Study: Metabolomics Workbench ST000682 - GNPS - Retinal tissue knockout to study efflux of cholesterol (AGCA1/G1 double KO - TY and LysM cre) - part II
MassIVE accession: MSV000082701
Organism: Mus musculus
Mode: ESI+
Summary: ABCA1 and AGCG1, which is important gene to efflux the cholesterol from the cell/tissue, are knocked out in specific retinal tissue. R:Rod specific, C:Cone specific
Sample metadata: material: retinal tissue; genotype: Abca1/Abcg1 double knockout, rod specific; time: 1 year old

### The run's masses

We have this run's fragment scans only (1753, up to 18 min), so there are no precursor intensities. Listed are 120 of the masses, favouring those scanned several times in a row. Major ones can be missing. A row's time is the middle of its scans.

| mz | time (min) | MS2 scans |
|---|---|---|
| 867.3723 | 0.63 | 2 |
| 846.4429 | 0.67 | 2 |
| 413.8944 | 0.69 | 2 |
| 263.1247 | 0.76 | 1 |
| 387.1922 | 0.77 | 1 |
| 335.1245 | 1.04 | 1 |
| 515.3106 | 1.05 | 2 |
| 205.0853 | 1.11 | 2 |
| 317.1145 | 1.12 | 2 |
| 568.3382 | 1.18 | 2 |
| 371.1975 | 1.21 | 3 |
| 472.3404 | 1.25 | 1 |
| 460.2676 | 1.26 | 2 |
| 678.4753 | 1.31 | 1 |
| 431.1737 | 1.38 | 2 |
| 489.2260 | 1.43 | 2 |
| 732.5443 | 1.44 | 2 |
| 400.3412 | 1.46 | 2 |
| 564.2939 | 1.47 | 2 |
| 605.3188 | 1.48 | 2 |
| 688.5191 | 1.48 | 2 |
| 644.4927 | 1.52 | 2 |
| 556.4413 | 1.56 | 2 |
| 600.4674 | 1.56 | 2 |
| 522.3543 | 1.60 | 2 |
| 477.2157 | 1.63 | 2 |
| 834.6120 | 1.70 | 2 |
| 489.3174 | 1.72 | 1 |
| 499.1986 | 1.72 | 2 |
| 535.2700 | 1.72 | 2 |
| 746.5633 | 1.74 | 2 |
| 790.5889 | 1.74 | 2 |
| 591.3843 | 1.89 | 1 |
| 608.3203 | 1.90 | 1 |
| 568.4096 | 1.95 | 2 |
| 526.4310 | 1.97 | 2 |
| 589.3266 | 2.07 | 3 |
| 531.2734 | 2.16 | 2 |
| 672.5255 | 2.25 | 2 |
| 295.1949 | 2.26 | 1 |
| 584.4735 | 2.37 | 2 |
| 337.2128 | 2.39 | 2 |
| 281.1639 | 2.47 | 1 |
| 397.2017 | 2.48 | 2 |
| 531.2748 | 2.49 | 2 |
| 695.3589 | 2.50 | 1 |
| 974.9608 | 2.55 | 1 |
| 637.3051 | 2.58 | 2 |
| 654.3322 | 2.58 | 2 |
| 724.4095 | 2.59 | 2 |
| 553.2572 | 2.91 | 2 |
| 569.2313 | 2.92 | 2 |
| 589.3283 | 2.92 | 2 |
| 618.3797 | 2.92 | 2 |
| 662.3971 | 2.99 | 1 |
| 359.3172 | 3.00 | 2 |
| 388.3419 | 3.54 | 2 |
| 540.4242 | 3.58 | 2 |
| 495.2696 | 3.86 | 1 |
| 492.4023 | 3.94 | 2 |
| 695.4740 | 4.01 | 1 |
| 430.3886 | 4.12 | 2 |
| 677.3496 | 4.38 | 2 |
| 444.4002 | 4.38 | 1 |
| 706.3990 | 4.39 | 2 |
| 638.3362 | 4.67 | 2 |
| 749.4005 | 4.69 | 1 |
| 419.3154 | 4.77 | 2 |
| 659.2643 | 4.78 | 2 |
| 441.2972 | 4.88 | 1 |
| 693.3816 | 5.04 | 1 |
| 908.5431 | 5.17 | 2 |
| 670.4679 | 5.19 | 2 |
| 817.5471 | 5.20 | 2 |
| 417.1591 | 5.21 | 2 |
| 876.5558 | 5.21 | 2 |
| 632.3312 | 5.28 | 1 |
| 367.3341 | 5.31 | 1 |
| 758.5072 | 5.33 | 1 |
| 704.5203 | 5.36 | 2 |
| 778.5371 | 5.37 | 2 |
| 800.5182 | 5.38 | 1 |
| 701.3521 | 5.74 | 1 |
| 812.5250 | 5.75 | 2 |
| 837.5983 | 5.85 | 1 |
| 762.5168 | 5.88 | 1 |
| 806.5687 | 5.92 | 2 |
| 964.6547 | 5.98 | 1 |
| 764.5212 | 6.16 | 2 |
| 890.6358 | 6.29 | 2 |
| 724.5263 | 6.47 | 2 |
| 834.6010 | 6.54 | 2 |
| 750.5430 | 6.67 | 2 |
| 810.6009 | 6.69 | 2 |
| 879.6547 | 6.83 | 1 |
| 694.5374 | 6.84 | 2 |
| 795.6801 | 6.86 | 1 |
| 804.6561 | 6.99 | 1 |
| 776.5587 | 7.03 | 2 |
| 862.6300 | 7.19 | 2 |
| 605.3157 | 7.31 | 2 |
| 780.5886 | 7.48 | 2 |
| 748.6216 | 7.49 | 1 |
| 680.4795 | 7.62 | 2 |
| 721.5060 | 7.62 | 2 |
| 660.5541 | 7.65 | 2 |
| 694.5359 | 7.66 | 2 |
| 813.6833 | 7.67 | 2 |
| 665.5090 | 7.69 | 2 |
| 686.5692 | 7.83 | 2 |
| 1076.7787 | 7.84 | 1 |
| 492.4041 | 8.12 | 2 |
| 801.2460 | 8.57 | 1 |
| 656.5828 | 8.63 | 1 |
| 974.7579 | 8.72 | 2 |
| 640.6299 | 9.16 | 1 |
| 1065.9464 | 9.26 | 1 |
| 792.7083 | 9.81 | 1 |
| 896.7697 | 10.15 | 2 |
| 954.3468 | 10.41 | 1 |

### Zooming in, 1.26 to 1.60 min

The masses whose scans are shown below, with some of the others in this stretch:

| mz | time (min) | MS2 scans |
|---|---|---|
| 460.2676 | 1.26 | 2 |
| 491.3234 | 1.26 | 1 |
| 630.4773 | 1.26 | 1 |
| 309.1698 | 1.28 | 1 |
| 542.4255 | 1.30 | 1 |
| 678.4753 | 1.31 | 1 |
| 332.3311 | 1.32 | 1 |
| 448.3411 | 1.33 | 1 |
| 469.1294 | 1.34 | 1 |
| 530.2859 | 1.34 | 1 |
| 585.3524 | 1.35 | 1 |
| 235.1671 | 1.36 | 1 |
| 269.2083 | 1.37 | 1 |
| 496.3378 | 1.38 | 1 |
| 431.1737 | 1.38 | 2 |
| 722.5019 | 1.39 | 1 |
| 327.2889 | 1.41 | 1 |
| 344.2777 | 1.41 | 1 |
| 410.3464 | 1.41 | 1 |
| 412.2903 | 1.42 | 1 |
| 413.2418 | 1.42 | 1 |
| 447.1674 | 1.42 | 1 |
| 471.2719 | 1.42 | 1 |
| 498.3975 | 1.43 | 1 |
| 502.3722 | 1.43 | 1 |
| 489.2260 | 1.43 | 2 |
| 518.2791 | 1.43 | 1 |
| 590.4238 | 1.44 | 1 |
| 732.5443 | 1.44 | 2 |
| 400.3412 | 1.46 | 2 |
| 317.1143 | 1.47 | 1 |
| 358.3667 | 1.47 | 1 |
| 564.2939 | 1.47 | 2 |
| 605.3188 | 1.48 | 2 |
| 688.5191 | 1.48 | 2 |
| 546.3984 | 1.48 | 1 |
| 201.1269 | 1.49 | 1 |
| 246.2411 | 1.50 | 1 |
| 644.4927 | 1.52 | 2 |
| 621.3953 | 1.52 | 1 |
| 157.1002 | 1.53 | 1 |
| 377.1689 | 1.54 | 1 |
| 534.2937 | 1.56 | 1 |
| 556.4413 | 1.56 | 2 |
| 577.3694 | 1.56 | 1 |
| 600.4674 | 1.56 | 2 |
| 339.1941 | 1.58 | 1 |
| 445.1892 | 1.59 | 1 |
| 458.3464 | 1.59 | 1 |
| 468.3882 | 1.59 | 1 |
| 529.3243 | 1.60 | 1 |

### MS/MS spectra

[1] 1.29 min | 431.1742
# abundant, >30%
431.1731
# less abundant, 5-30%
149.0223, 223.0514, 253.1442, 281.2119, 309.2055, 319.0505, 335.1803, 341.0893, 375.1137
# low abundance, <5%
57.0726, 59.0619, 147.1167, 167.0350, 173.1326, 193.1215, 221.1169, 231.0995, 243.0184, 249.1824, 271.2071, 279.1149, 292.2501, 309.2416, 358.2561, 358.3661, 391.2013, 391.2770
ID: By mass alone: 173.1326 C13H17+, 147.1167 C11H15+. Candidate ion formulas, none certain: C21H27N4O4S+, score 0.27. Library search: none.

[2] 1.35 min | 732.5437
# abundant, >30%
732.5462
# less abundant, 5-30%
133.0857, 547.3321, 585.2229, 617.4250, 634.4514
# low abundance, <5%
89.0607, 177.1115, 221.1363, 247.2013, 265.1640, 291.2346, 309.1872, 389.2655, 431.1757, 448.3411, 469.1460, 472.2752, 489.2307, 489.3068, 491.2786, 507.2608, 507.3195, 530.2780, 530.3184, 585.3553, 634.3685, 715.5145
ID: Best ion formula, uncertain: C36H78NO13+. A better scan would help confirm this. Estimated probability 0.74.
Peak assignments:
- m/z 133.0857 C6H13O3+
- m/z 177.1115 C8H17O4+
- m/z 547.3321 C24H51O13+ (C12H27N lost)
- m/z 634.4514 C33H64NO10+
- m/z 732.5462 C36H78NO13+ (precursor)

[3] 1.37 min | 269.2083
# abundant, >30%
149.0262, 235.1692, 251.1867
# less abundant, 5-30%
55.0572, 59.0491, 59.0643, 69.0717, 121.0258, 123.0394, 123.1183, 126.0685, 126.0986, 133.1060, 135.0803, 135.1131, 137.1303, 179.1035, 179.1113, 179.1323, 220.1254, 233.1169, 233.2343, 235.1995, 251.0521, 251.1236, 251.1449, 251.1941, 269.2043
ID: Best ion formula, uncertain: C14H30NaO3+. This ion alone may not settle the call. Some main peaks are unassigned, so the spectrum may be mixed.

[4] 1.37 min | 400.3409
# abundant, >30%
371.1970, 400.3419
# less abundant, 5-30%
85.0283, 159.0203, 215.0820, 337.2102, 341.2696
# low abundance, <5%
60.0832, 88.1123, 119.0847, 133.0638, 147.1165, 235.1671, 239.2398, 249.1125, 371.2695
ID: Best ion formula, uncertain: C23H46NO4+.

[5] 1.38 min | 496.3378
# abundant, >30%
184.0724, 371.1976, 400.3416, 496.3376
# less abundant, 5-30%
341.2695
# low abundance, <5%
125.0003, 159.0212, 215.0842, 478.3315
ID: The ion is C24H51NO7P+. Estimated probability 1.00. Likely class: Glycerophospholipids.
Peak assignments:
- m/z 184.0724 C5H15NO4P+
- m/z 341.2695 C20H37O4+
- m/z 400.3416 C23H46NO4+ (CH5O3P lost)
- m/z 496.3376 C24H51NO7P+ (precursor)

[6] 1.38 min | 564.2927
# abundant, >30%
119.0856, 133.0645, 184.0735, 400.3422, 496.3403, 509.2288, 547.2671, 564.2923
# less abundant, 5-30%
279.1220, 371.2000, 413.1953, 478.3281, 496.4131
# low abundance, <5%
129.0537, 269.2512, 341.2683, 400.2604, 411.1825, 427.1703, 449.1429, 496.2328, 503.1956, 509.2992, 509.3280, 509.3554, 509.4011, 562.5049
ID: Precursor loses NH3 to 547.2671. By mass alone: 119.0856 C9H11+. No formula scored well. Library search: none.

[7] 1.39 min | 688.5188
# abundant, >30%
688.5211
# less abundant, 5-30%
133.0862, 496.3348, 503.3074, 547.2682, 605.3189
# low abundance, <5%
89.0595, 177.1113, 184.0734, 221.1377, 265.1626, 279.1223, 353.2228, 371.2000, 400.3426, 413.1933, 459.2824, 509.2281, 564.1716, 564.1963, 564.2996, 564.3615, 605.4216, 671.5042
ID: Best ion formula, uncertain: C34H74NO12+. A better scan would help confirm this.

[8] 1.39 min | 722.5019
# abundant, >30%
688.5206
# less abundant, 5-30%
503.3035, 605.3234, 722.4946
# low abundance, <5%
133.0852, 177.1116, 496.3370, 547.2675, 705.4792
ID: Best ion formula, uncertain: C37H72NO12+. A better scan would help confirm this. Some main peaks are unassigned, so the spectrum may be mixed.

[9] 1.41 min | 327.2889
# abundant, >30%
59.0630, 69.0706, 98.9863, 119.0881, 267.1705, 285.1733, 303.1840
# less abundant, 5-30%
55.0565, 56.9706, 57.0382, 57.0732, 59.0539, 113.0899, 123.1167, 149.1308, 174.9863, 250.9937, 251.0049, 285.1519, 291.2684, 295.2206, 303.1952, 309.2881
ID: Precursor loses 2 H2O to 291.2684. By mass alone: 123.1167 C9H15+, 69.0706 C5H9+. No formula scored well. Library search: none.

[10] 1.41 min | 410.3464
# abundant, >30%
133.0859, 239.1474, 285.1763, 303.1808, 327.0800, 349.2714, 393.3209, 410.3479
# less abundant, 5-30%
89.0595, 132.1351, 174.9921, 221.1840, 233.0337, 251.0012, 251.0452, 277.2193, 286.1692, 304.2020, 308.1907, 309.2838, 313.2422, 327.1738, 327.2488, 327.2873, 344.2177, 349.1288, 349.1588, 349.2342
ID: Best ion formula, uncertain: C21H48NO6+. Some main peaks are unassigned, so the spectrum may be mixed.

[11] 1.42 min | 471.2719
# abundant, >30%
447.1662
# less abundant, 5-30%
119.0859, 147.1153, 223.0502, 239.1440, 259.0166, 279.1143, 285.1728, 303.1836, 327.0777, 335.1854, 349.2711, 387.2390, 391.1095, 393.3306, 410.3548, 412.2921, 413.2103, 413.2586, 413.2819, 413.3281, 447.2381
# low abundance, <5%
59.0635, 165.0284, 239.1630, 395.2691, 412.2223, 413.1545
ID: Best ion formula, uncertain: C26H40NaO6+. Some main peaks are unassigned, so the spectrum may be mixed.

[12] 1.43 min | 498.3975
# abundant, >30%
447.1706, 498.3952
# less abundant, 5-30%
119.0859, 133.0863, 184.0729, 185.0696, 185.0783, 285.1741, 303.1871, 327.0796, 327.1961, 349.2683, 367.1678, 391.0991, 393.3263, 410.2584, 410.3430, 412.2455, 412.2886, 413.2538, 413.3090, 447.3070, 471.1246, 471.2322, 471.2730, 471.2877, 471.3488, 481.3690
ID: Precursor loses NH3 to 481.3690. By mass alone: 133.0863 C6H13O3+, 119.0859 C9H11+. No formula scored well. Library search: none.

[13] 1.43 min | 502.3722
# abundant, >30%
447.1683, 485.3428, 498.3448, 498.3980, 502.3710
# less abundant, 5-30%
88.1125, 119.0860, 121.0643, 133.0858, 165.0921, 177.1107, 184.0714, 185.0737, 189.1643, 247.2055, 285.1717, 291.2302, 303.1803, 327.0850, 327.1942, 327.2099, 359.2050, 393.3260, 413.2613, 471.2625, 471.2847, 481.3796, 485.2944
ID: By mass alone: 119.0860 C9H11+, 88.1125 C5H14N+. No formula scored well. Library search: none.

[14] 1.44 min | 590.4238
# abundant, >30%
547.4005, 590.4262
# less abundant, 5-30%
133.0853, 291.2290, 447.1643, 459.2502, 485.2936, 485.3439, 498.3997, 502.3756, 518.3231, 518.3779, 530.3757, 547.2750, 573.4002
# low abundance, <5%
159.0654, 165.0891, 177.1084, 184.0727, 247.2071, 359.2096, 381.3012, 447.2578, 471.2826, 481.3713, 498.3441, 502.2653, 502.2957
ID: Best ion formula, uncertain: C31H60NO9+. A better scan would help confirm this.

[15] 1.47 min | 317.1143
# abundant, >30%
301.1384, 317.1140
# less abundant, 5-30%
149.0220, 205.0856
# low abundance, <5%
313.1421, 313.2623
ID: Best ion formula, uncertain: C16H22KO4+. A better scan would help confirm this. Some main peaks are unassigned, so the spectrum may be mixed.

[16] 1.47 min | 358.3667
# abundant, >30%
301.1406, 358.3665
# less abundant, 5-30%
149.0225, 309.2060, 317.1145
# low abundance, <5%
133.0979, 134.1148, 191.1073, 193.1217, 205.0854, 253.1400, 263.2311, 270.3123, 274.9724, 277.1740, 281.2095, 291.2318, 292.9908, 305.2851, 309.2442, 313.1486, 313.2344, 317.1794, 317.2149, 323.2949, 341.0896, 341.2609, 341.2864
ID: Best ion formula, uncertain: C22H48NO2+. Possibly formed in the source.

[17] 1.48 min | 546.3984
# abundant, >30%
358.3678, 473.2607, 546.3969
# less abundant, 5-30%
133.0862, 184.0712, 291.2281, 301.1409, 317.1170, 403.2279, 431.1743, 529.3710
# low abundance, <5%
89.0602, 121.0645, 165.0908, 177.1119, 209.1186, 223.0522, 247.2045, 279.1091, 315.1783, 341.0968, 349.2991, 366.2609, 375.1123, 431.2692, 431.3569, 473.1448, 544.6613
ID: Precursor loses NH3 to 529.3710. By mass alone: 133.0862 C6H13O3+. No formula scored well. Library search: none.

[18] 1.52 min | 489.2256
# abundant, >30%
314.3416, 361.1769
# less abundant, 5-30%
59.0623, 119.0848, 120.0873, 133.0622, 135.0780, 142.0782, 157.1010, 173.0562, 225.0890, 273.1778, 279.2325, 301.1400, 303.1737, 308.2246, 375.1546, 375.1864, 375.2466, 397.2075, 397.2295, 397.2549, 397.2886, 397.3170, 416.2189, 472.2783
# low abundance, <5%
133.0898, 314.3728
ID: By mass alone: 157.1010 C12H13+, 119.0848 C9H11+. No formula scored well. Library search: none.

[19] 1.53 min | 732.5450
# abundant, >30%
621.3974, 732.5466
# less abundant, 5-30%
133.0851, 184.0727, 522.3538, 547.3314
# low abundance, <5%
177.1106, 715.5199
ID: Best ion formula, uncertain: C36H78NO13+. A better scan would help confirm this.

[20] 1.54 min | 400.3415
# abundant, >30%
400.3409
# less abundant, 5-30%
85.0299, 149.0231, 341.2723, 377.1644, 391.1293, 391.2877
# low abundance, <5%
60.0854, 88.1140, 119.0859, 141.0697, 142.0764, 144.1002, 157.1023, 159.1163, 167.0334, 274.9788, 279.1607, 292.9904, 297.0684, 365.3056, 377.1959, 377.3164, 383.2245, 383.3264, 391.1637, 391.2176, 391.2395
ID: Best ion formula, uncertain: C23H46NO4+.

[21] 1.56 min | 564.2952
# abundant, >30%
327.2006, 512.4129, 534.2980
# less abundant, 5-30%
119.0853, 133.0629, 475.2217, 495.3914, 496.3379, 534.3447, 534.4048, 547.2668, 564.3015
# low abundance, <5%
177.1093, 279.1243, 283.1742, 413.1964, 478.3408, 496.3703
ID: Precursor loses NH3 to 547.2668. By mass alone: 119.0853 C9H11+. No formula scored well. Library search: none.

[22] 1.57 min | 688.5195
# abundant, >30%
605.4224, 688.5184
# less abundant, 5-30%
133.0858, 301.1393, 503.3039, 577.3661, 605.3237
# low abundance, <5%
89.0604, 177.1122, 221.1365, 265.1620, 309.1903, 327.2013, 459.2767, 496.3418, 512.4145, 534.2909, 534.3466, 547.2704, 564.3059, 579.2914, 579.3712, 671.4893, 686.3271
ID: Ion C34H74NO12+, likely [M+NH4]+ of C34H70O12; structure open.

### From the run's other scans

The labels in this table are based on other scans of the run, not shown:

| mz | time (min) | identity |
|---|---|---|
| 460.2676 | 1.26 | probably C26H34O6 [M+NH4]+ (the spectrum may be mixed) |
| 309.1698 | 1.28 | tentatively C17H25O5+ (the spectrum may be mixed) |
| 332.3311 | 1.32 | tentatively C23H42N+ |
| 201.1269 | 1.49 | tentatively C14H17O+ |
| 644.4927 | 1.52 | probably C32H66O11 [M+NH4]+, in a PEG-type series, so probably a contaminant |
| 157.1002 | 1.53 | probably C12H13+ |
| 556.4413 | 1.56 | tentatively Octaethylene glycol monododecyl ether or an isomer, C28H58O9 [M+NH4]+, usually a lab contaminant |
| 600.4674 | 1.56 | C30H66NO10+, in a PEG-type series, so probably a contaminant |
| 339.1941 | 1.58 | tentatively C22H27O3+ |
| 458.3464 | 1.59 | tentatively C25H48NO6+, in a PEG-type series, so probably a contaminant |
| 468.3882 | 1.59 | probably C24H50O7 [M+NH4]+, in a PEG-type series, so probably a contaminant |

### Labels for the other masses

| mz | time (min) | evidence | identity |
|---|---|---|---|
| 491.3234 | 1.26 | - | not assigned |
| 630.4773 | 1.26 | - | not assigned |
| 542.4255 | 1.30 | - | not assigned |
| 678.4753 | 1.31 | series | likely a PEG-type polymer or detergent, one of a series with steps of C2H4O |
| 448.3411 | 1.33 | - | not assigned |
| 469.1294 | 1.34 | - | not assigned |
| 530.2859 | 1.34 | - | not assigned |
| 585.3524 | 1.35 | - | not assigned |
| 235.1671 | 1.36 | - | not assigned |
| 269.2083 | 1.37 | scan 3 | tentatively C14H30NaO3+ (the spectrum may be mixed) |
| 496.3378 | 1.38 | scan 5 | C24H51NO7P+ |
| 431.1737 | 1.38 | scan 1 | not assigned |
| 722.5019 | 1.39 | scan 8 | tentatively C37H72NO12+ (the spectrum may be mixed), in a PEG-type series, so probably a contaminant |
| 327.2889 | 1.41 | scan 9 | not assigned |
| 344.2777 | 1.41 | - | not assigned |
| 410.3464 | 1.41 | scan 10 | tentatively C21H48NO6+ (the spectrum may be mixed) |
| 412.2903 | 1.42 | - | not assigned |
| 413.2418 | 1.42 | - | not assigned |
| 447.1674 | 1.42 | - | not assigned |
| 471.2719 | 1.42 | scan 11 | tentatively C26H40NaO6+ (the spectrum may be mixed) |
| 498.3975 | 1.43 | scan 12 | not assigned |
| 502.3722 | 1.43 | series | likely a PEG-type polymer or detergent, one of a series with steps of C2H4O |
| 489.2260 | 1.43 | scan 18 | not assigned |
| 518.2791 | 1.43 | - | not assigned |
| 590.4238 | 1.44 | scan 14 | tentatively C31H60NO9+, in a PEG-type series, so probably a contaminant |
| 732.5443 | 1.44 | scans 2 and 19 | tentatively C36H78NO13+, in a PEG-type series, so probably a contaminant |
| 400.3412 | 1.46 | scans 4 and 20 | tentatively C23H46NO4+ |
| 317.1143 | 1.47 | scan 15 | tentatively C16H22KO4+ (the spectrum may be mixed) |
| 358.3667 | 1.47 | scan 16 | tentatively C22H48NO2+ |
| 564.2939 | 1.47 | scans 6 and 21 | not assigned |
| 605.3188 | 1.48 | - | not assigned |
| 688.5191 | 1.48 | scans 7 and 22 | probably C34H70O12 [M+NH4]+, in a PEG-type series, so probably a contaminant |
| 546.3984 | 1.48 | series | likely a PEG-type polymer or detergent, one of a series with steps of C2H4O |
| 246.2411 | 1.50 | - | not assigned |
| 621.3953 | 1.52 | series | likely a PEG-type polymer or detergent, one of a series with steps of C2H4O |
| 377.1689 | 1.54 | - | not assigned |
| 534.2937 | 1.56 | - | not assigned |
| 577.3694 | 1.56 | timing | probably [M+K]+ of the molecule that gives 556.4413 (tentatively Octaethylene glycol monododecyl ether or an isomer), usually a lab contaminant |
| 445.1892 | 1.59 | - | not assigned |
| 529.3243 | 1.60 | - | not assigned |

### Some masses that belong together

- At 1.56 min, 2 masses probably come from one molecule, tentatively Octaethylene glycol monododecyl ether or an isomer (C28H58O9), usually a lab contaminant: 556.4413 [M+NH4]+ and 577.3694 [M+K]+.